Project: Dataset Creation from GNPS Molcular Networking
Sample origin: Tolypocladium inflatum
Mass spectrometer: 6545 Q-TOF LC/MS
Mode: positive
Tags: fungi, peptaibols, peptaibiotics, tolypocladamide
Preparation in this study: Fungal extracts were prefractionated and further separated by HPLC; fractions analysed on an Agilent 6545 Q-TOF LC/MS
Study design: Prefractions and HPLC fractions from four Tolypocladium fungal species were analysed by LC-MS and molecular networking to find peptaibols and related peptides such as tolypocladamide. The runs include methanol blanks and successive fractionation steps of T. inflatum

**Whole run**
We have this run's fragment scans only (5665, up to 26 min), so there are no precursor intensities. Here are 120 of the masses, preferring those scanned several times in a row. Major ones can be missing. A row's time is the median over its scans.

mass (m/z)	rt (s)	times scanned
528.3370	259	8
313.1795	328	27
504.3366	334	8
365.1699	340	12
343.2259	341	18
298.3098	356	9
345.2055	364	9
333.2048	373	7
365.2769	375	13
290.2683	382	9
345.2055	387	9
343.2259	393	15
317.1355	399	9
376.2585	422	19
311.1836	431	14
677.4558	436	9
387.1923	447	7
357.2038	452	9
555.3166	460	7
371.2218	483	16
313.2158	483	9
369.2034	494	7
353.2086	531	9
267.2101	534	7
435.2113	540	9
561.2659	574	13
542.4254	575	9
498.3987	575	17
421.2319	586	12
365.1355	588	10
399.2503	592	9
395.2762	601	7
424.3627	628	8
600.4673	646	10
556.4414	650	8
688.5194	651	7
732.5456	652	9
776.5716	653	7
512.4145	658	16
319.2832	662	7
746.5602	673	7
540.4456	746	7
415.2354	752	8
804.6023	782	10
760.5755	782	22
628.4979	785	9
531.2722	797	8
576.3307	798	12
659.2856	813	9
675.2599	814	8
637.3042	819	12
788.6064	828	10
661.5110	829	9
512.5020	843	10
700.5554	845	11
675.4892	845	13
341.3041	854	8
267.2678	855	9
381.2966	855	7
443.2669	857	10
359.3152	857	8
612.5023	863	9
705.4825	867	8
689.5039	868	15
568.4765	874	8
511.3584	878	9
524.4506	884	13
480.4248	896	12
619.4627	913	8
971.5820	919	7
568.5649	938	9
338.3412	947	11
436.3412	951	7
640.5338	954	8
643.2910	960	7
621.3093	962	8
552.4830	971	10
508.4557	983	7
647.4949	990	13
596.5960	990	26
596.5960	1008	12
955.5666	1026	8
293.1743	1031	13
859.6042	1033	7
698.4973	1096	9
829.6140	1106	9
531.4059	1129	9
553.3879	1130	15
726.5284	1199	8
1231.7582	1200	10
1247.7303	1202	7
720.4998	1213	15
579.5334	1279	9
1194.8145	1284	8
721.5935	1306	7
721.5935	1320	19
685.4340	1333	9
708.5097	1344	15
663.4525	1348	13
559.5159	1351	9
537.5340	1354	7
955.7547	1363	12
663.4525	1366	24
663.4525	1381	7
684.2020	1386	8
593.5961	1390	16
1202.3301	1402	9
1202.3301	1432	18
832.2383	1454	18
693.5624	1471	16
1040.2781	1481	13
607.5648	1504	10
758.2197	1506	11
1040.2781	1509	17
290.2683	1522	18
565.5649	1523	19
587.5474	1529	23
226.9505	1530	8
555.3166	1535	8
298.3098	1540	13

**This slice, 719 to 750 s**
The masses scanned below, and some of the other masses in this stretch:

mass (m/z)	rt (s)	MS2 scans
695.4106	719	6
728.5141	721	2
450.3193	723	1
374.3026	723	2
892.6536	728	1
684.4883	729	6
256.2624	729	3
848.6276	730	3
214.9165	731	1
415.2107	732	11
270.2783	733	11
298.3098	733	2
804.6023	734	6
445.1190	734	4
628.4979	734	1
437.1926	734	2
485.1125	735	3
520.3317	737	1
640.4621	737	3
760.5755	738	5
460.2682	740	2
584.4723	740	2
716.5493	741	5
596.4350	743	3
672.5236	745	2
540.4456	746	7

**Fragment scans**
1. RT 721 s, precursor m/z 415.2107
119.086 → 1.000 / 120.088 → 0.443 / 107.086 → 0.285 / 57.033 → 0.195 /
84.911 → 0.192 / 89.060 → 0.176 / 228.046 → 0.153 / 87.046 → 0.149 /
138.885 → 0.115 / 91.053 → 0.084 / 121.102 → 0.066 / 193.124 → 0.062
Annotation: Ion formula probably C24H31O6+.
Peaks:
121.102 C9H13+
119.086 C9H11+
107.086 C8H11+
91.053 C7H7+
57.033 C3H5O+

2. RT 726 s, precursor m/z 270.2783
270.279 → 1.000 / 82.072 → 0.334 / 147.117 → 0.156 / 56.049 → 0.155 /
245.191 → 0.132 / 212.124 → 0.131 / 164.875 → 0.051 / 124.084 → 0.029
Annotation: Ion formula probably C17H36NO+. This scan alone may not settle the call.

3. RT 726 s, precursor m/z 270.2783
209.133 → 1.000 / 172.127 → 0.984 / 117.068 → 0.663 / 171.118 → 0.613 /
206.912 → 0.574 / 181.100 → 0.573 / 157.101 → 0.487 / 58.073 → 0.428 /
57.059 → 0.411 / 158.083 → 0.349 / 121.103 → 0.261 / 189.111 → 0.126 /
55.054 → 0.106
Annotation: Ion formula probably C17H36NO+. This scan alone may not settle the call. Some main peaks are unassigned, so the spectrum may be mixed.

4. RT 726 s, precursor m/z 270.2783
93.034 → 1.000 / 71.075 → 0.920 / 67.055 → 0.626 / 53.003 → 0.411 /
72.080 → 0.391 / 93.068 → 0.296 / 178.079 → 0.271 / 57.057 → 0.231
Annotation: Ion formula probably C17H36NO+. This scan alone may not settle the call.

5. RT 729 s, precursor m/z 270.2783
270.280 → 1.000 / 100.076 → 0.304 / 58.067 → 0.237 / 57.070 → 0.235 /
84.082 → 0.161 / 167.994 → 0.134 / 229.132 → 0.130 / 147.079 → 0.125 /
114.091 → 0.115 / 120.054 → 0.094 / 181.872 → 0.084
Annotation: Ion formula probably C17H36NO+.

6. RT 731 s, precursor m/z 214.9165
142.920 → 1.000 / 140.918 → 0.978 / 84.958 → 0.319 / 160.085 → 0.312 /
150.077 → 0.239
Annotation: Reads as inorganic or metal-containing ion.

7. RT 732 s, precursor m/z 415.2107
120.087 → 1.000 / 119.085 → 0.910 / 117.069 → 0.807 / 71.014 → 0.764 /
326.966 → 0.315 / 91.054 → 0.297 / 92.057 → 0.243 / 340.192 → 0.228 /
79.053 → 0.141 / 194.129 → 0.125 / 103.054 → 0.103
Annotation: Ion formula probably C24H31O6+.
Peaks:
194.129 C12H18O2+•
119.085 C9H11+
117.069 C9H9+
103.054 C8H7+
91.054 C7H7+
71.014 C3H3O2+
Ranked candidates for C24H30O6 [M+H]+:
CCc1ccc(C2OC3COC(c4ccc(CC)cc4)OC3C(C(O)CO)O2)cc1: 0.38
other: 0.62

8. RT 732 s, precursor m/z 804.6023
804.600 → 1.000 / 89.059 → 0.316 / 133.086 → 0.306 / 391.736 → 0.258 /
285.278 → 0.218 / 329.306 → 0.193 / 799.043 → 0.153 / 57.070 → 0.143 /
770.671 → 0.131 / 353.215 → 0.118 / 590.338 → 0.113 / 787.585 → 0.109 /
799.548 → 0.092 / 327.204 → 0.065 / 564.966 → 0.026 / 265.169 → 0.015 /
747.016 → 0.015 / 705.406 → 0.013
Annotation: Ion formula probably C40H86NO14+. This scan alone may not settle the call.
Peaks:
804.600 C40H86NO14+ precursor
353.215 C16H33O8+
329.306 C20H41O3+
327.204 C17H29NO5+•
285.278 C18H37O2+
133.086 C6H13O3+
89.059 C4H9O2+
57.070 C4H9+

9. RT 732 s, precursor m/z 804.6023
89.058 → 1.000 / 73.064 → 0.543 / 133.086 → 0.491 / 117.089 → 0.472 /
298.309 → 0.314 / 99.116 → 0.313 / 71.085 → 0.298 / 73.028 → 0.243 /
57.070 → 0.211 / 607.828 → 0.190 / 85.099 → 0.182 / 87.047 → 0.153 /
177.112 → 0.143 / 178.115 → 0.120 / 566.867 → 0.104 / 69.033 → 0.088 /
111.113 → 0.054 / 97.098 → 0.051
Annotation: Ion formula probably C40H86NO14+.

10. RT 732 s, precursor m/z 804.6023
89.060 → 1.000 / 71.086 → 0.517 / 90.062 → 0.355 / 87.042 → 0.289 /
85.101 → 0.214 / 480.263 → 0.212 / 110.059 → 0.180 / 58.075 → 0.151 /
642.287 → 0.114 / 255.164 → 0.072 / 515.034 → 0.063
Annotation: C40H86NO14+; most likely C40H82O14 as [M+NH4]+. No structure assigned. This scan alone may not settle the call.
Peaks:
89.060 C4H9O2+
85.101 C6H13+
71.086 C5H11+
Ranked candidates for C40H82O14 [M+NH4]+:
CCCCCCCCCCCCCCOCCOCCOCCOCCOCCOCCOCCOCCOCCOCCOCCOCCOCCO: 0.30
other: 0.70

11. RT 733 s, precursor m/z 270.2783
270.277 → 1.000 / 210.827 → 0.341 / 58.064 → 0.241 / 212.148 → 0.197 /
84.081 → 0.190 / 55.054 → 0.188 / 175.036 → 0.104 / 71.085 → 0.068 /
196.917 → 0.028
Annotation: Ion formula probably C17H36NO+. This scan alone may not settle the call.

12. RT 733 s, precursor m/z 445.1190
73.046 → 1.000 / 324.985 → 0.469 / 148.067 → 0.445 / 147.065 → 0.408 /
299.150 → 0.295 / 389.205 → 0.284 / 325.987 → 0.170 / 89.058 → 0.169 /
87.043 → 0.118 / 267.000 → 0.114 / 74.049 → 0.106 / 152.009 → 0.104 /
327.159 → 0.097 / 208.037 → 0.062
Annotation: Reads as siloxane background ion.

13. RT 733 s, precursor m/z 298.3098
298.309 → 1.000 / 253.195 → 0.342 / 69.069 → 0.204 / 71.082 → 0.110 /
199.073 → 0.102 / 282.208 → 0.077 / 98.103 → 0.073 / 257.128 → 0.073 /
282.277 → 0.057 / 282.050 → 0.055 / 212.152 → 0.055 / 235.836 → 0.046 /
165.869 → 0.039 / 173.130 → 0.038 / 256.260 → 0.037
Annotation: Ion formula probably C19H40NO+. This scan alone may not settle the call.

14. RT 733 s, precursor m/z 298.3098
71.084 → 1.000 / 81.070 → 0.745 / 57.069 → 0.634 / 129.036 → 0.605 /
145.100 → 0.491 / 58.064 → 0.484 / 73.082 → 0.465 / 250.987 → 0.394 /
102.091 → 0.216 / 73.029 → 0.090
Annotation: Ion formula probably C19H40NO+. May be an in-source fragment.

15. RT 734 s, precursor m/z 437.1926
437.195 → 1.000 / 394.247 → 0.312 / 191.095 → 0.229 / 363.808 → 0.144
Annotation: Ion formula probably C24H30NaO6+. This scan alone may not settle the call.

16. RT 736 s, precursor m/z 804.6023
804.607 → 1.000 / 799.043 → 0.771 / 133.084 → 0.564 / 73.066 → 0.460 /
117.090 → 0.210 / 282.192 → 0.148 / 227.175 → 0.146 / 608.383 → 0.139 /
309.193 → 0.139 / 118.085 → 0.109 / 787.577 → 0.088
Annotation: Ion formula probably C40H86NO14+. This scan alone may not settle the call.

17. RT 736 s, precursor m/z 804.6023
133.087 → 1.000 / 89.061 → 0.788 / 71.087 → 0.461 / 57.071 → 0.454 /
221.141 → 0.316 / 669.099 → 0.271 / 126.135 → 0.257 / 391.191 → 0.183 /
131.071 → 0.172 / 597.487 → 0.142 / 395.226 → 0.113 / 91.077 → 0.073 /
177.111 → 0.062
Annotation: Ion formula probably C40H86NO14+.

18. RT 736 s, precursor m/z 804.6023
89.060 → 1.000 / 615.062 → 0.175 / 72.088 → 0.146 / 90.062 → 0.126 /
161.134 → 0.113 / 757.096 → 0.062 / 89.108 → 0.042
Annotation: Tentatively CCCCCCCCCCCCCCOCCOCCOCCOCCOCCOCCOCCOCCOCCOCCOCCOCCOCCO or a related isomer (C40H82O14, [M+NH4]+). This scan alone may not settle the call.
Peaks:
89.060 C4H9O2+

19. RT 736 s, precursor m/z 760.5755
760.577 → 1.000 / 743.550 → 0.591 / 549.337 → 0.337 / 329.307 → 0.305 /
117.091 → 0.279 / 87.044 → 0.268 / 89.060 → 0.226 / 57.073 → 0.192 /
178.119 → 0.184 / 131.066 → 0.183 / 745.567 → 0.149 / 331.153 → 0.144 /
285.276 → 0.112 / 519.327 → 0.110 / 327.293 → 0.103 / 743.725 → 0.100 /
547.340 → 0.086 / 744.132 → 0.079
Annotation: Ion formula C38H82NO13+; adduct and structure open. Likely class: Organooxygen compounds. This scan alone may not settle the call.
Peaks:
760.577 C38H82NO13+ precursor
743.550 C38H79O13+ loss of NH3
331.153 C19H23O5+
329.307 C23H39N+•
327.293 C23H37N+•
117.091 C6H13O2+
89.060 C4H9O2+
87.044 C4H7O2+

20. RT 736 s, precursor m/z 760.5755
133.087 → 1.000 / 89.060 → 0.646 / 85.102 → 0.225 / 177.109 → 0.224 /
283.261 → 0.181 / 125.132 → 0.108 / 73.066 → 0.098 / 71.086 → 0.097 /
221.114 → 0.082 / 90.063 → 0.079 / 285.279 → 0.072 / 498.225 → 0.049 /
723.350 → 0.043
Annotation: Ion formula C38H82NO13+; adduct and structure open. This scan alone may not settle the call.

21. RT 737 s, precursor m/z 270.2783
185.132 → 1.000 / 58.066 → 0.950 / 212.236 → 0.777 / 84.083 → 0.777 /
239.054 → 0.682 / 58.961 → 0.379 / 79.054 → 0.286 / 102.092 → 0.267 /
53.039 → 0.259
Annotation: Ion formula probably C17H36NO+. This scan alone may not settle the call. Some main peaks are unassigned, so the spectrum may be mixed.

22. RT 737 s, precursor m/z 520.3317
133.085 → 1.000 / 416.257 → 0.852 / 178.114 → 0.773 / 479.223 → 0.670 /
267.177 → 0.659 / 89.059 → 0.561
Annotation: Likely undecaethylene glycol, OCCOCCOCCOCCOCCOCCOCCOCCOCCOCCOCCO (C22H46O12, [M+NH4]+). Some main peaks are unassigned, so the spectrum may be mixed.

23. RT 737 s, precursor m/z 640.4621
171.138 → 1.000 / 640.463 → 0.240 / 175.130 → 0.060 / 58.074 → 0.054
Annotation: C32H66NO11+; most likely C32H62O11 as [M+NH4]+. No structure assigned.
Peaks:
640.463 C32H66NO11+ precursor
171.138 C10H19O2+
Ranked candidates for C32H62O11 [M+NH4]+:
CCCCCCCC(=O)OCCOCCOCCOCCOCCOCCOCCOCCOC(=O)CCCCCCC: 0.49
CCCCCCCC(=O)OCCOCCOCCOCCOCCOCCOCCOCCOC(=O)C(CC)CCCC: 0.05
other: 0.46

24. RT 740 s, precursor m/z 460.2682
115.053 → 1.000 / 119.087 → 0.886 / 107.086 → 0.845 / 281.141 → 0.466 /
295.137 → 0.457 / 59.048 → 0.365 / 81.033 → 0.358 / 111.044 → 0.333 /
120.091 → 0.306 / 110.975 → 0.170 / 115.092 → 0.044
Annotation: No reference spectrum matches. Formula: undetermined. Small ions: 115.053 C9H7+, 107.086 C8H11+, 59.048 C3H7O+.

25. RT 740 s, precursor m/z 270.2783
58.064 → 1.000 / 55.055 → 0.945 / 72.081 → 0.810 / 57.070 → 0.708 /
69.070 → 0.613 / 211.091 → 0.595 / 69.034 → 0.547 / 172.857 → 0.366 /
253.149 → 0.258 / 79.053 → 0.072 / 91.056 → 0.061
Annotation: Ion formula C17H36NO+; adduct and structure open.
Peaks:
79.053 C6H7+
72.081 C4H10N+ loss of C13H26O
69.070 C5H9+
69.034 C4H5O+
58.064 C3H8N+
57.070 C4H9+

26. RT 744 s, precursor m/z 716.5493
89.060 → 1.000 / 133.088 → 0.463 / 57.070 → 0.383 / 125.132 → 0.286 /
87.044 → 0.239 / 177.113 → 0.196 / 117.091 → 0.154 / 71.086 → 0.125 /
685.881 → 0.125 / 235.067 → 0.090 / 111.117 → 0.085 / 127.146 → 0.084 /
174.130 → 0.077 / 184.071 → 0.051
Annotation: Ion formula C36H78NO12+; adduct and structure open. Likely class: Organooxygen compounds.
Peaks:
177.113 C8H17O4+
125.132 C9H17+
117.091 C6H13O2+
111.117 C8H15+
89.060 C4H9O2+
87.044 C4H7O2+
71.086 C5H11+
57.070 C4H9+

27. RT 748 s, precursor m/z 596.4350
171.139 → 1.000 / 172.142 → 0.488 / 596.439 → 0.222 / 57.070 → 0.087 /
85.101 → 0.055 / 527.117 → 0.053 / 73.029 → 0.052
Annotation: C30H62NO10+; most likely C30H58O10 as [M+NH4]+. No structure assigned.
Peaks:
596.439 C30H62NO10+ precursor
171.139 C10H19O2+
85.101 C6H13+
73.029 C3H5O2+
57.070 C4H9+
Ranked candidates for C30H58O10 [M+NH4]+:
CCCCC(CC)C(=O)OCCOCCOCCOCCOCCOCCOCCOC(=O)C(CC)CCCC: 0.31
other: 0.69

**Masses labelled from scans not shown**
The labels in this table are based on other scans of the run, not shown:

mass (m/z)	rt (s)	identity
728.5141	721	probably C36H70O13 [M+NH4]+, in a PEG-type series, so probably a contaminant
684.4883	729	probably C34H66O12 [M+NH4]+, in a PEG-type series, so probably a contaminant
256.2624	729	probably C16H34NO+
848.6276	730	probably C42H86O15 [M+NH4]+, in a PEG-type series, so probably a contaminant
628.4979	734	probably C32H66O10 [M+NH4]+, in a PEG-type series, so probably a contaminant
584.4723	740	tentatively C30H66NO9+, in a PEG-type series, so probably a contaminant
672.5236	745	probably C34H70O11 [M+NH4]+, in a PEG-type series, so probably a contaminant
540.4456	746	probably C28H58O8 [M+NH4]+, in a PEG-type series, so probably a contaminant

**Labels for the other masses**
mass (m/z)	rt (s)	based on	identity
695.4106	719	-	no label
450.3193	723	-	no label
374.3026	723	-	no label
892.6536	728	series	probably an ethoxylated polymer, one of a series 44.026 Da apart in neutral mass
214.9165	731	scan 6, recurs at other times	probably an inorganic or metal-containing ion (perhaps background, or a peak's tail)
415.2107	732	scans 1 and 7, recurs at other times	tentatively C24H31O6+ (perhaps background, or a peak's tail)
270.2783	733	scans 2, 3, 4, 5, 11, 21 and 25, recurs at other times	tentatively C17H36NO+ (perhaps background, or a peak's tail)
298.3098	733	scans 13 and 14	tentatively C19H40NO+
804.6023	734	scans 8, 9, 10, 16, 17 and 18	tentatively CCCCCCCCCCCCCCOCCOCCOCCOCCOCCOCCOCCOCCOCCOCCOCCOCCOCCO or an isomer, C40H82O14 [M+NH4]+, usually a lab contaminant
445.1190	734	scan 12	probably a siloxane background ion
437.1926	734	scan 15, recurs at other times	tentatively C24H30NaO6+ (perhaps background, or a peak's tail)
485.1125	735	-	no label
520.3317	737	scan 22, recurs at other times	likely undecaethylene glycol, C22H46O12 [M+NH4]+ (the spectrum may be mixed), usually a lab contaminant (perhaps background, or a peak's tail)
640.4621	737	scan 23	probably C32H62O11 [M+NH4]+, in a PEG-type series, so probably a contaminant
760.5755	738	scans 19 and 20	probably C38H82NO13+, in a PEG-type series, so probably a contaminant
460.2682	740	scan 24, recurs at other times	no label (perhaps background, or a peak's tail)
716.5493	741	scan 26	C36H78NO12+, in a PEG-type series, so probably a contaminant
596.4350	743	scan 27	probably C30H58O10 [M+NH4]+, in a PEG-type series, so probably a contaminant